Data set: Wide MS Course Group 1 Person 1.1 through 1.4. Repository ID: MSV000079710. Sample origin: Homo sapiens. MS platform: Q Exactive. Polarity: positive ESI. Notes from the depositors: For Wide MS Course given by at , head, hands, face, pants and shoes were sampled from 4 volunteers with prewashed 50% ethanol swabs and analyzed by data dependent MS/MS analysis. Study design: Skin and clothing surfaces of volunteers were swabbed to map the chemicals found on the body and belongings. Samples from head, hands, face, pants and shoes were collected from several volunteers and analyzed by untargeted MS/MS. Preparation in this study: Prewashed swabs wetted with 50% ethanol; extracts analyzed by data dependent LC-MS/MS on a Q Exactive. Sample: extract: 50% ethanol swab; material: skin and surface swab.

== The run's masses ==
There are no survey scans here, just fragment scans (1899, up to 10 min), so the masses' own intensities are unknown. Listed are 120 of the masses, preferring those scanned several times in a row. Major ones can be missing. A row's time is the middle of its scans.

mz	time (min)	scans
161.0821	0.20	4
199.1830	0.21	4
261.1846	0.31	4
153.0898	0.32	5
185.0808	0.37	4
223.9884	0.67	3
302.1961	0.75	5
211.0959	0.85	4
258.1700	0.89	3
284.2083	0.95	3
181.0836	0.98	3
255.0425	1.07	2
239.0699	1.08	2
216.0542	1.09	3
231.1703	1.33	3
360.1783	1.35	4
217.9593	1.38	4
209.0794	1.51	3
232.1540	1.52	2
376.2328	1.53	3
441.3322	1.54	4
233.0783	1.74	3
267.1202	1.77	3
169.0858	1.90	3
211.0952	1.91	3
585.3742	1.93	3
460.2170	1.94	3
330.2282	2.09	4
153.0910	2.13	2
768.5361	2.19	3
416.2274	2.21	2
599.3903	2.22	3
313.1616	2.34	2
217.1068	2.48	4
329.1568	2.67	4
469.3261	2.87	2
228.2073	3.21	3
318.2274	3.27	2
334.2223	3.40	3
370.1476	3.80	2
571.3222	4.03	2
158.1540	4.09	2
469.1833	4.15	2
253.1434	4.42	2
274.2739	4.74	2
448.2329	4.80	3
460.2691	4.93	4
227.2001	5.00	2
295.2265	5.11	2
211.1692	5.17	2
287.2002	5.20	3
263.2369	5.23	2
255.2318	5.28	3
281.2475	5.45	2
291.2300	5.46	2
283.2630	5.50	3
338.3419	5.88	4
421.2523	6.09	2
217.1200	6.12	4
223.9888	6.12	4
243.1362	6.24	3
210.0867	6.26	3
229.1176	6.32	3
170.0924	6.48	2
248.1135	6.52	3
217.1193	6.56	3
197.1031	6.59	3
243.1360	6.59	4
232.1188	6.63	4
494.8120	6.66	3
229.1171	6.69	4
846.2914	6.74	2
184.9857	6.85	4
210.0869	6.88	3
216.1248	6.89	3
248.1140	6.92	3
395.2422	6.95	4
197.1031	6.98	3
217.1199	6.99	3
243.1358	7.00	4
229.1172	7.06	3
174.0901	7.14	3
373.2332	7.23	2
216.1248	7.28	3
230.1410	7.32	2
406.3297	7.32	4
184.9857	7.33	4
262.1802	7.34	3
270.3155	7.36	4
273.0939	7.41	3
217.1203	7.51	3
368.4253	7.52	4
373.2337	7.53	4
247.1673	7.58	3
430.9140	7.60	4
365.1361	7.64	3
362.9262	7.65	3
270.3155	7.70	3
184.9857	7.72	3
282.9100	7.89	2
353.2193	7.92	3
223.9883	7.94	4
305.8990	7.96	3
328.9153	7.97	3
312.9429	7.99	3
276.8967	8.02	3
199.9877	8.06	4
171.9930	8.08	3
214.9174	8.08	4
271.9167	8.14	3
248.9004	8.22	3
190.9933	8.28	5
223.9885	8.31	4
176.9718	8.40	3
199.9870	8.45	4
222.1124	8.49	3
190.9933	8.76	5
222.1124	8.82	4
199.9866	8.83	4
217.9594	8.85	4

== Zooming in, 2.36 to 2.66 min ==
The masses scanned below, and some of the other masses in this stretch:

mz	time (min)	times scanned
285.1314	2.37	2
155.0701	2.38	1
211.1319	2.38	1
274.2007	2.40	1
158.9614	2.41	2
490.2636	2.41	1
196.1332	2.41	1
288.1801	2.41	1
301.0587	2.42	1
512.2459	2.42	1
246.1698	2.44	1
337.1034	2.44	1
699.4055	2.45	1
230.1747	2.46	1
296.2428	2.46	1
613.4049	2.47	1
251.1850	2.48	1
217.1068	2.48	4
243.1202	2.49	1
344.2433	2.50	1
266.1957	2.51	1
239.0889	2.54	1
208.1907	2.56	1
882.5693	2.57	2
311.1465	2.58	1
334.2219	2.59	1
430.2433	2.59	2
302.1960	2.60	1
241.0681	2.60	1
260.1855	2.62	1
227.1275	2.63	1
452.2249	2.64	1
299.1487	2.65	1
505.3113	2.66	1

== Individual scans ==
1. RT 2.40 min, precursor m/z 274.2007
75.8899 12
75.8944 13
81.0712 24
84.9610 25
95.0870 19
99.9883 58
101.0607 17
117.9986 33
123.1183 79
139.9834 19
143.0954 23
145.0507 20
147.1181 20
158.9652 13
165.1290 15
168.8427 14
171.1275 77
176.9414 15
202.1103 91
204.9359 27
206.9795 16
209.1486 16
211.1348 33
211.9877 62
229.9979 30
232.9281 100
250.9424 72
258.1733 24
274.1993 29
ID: Composition C14H28NO4+; not identified further. This scan alone may not settle the call.

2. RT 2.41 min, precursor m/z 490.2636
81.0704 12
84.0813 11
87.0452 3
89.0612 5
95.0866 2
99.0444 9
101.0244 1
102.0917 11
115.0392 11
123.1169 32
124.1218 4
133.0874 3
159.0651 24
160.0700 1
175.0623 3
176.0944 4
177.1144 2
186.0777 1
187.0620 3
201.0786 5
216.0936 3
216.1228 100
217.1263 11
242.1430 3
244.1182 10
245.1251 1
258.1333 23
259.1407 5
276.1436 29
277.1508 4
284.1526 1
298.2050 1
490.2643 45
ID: Small ions: 123.1169 C9H15+, 115.0392 C5H7O3+, 102.0917 C5H12NO+, 99.0444 C5H7O2+, 84.0813 C5H10N+, 81.0704 C6H9+.

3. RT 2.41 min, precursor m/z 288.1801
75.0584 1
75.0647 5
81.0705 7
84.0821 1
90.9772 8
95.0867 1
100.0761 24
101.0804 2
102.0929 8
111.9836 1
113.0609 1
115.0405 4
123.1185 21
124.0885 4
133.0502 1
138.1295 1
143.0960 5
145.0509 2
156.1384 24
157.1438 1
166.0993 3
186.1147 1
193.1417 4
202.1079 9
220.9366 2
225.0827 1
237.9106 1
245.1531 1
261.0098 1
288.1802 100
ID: Neutral losses: C5H8O4 to 156.1384. Small ions: 145.0509 C7H5N4+, 100.0761 C5H10NO+, 81.0705 C6H9+.

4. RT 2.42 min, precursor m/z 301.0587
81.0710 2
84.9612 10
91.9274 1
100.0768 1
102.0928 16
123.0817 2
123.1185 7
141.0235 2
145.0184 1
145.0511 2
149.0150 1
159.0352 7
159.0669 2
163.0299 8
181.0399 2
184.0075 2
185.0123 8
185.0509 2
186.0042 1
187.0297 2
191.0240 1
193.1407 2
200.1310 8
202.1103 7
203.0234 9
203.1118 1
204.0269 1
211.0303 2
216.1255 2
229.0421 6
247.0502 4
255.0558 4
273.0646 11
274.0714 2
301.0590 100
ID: Reads as iron adduct ion (FeC9H17N4O4+). Estimated probability 0.53.

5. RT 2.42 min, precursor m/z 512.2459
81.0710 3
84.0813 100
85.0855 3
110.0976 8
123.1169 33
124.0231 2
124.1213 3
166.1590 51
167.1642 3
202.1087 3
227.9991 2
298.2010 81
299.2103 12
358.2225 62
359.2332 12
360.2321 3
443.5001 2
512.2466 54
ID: Small ions: 166.1590 C11H20N+, 123.1169 C9H15+, 84.0813 C5H10N+. Possible markers: 84.0813 (lysine or pipecolate immonium).

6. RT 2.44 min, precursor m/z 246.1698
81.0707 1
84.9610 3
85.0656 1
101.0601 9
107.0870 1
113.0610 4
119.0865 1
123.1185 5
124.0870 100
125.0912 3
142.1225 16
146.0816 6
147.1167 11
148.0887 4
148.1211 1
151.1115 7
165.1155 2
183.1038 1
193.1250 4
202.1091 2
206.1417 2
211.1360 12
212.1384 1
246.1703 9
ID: Composition C12H24NO4+; not identified further. This scan alone may not settle the call.

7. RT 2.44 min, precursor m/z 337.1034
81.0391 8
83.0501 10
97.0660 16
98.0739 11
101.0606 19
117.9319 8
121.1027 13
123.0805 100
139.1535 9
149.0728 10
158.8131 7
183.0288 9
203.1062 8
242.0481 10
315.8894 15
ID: Small ions: 123.0805 C8H11O+, 101.0606 C5H9O2+.

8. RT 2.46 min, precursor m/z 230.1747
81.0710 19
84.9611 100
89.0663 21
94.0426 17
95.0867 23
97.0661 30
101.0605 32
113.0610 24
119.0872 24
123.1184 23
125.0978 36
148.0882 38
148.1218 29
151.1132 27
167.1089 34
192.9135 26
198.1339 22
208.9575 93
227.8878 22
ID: Composition C12H24NO3+; not identified further. This scan alone may not settle the call.

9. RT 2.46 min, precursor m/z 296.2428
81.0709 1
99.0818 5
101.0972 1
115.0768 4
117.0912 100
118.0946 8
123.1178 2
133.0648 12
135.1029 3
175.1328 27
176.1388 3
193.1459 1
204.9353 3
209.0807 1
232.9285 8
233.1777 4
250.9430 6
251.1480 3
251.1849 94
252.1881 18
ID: Composition C14H34NO5+; not identified further. This scan alone may not settle the call.

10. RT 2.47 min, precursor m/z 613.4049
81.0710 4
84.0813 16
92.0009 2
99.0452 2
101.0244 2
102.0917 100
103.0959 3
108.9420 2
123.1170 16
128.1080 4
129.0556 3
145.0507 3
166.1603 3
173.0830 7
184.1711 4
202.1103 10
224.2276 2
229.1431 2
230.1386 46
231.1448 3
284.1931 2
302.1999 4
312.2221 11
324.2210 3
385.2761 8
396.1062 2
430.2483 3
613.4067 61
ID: Likely formula C32H56N2O9 ([M+H]+, ion C32H57N2O9+). Estimated probability 0.75. Likely class: Carboxylic acids and derivatives.
Candidates for C32H56N2O9 [M+H]+, with the chance of each: CCOC(=O)CCC(=O)OCCN1C(C)(C)CC(OC(=O)CCC(=O)OC2CC(C)(C)N(CCO)C(C)(C)C2)CC1(C)C (in silico): 16% | other: 84%
Annotated peaks: 613.4067: C32H57N2O9+ precursor | 230.1386: C11H20NO4+ | 128.1080: C7H14NO+ | 123.1170: C9H15+ | 102.0917: C5H12NO+ | 84.0813: C5H10N+

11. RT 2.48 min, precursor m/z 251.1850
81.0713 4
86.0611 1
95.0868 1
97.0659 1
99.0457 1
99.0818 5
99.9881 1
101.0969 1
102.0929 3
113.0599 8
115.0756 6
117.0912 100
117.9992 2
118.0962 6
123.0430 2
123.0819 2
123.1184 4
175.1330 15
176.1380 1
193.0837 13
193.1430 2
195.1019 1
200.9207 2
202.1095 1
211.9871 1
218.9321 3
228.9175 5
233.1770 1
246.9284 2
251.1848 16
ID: Likely formula C12H26O5 ([M+H]+, ion C12H27O5+). This scan alone may not settle the call. Estimated probability 0.91.
Annotated peaks: 251.1848: C12H27O5+ precursor | 175.1330: C9H19O3+ (loss of C3H8O2) | 117.0912: C6H13O2+ | 115.0756: C6H11O2+ | 113.0599: C6H9O2+

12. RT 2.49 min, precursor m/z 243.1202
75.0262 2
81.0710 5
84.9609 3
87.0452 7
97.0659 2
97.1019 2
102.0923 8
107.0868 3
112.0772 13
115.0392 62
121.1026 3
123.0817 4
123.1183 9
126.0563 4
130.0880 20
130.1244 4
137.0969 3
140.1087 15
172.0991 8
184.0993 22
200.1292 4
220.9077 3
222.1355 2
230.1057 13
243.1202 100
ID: No confident match or formula.

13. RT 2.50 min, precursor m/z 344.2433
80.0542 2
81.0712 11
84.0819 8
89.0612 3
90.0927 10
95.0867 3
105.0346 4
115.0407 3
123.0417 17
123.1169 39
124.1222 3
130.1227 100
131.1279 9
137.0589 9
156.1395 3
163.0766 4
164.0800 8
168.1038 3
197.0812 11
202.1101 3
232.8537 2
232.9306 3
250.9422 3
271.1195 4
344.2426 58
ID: Best ion formula, uncertain: C18H34NO5+. The call may need more than this one scan. Estimated probability 0.73.
Annotated peaks: 344.2426: C18H34NO5+ precursor | 123.1169: C9H15+ | 105.0346: C7H5O+

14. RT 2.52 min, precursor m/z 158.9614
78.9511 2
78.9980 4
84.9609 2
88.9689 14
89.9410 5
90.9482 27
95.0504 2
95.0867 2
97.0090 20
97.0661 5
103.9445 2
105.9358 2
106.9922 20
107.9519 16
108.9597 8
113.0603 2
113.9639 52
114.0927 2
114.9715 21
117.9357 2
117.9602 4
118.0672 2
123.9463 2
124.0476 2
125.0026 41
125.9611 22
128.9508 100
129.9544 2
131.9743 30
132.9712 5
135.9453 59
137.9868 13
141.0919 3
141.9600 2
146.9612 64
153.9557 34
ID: Reads as salt cluster ion. Estimated probability 0.80.

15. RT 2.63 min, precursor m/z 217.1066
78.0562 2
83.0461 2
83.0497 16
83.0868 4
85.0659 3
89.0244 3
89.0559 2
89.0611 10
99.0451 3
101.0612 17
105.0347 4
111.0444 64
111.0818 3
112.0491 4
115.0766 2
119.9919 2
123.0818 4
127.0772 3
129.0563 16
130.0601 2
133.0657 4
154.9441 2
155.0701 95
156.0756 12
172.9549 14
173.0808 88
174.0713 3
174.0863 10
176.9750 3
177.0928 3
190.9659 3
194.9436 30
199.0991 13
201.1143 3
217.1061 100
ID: Candidate ion formulas, none certain: C10H17O5+ 0.82. Top candidate: [M+H]+ of C10H16O5. If C10H17O5+: fragment formulas: 173.0808 C8H13O4+, 155.0701 C8H11O3+, 111.0444 C6H7O2+, 105.0347 C7H5O+, 83.0497 C5H7O+.

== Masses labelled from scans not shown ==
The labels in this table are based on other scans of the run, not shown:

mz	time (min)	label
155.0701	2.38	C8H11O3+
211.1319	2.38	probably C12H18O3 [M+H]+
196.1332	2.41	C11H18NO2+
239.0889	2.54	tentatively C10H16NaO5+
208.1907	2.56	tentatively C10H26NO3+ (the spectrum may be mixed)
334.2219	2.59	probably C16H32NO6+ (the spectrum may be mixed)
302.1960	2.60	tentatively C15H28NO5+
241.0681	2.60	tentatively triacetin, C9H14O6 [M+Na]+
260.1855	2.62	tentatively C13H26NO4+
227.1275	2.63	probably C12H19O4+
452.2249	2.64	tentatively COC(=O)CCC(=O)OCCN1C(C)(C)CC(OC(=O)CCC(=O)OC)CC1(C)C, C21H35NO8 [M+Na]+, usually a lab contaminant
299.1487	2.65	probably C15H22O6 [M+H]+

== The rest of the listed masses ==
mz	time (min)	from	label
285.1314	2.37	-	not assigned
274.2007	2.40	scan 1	probably C14H28NO4+
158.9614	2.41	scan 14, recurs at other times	probably a salt cluster ion (perhaps background, or a peak's tail)
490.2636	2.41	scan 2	not assigned
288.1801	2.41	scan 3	not assigned
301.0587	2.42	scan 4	probably an iron adduct ion
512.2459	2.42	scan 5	not assigned
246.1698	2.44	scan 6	probably C12H24NO4+
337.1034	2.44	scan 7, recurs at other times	not assigned (perhaps background, or a peak's tail)
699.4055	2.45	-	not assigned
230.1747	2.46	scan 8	probably C12H24NO3+
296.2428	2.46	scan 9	probably C14H34NO5+
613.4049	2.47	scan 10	probably C32H56N2O9 [M+H]+
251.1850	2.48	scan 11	probably C12H26O5 [M+H]+
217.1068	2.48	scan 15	not assigned
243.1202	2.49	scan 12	not assigned
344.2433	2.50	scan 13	tentatively C18H34NO5+
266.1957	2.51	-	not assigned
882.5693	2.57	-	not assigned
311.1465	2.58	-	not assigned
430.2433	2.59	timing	probably [M+H]+ of the molecule that gives 452.2249 (C21H35NO8), usually a lab contaminant
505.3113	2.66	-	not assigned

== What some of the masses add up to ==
- At 2.64 min, 2 masses probably come from one molecule, tentatively COC(=O)CCC(=O)OCCN1C(C)(C)CC(OC(=O)CCC(=O)OC)CC1(C)C (C21H35NO8), usually a lab contaminant: 452.2249 [M+Na]+ and 430.2433 [M+H]+.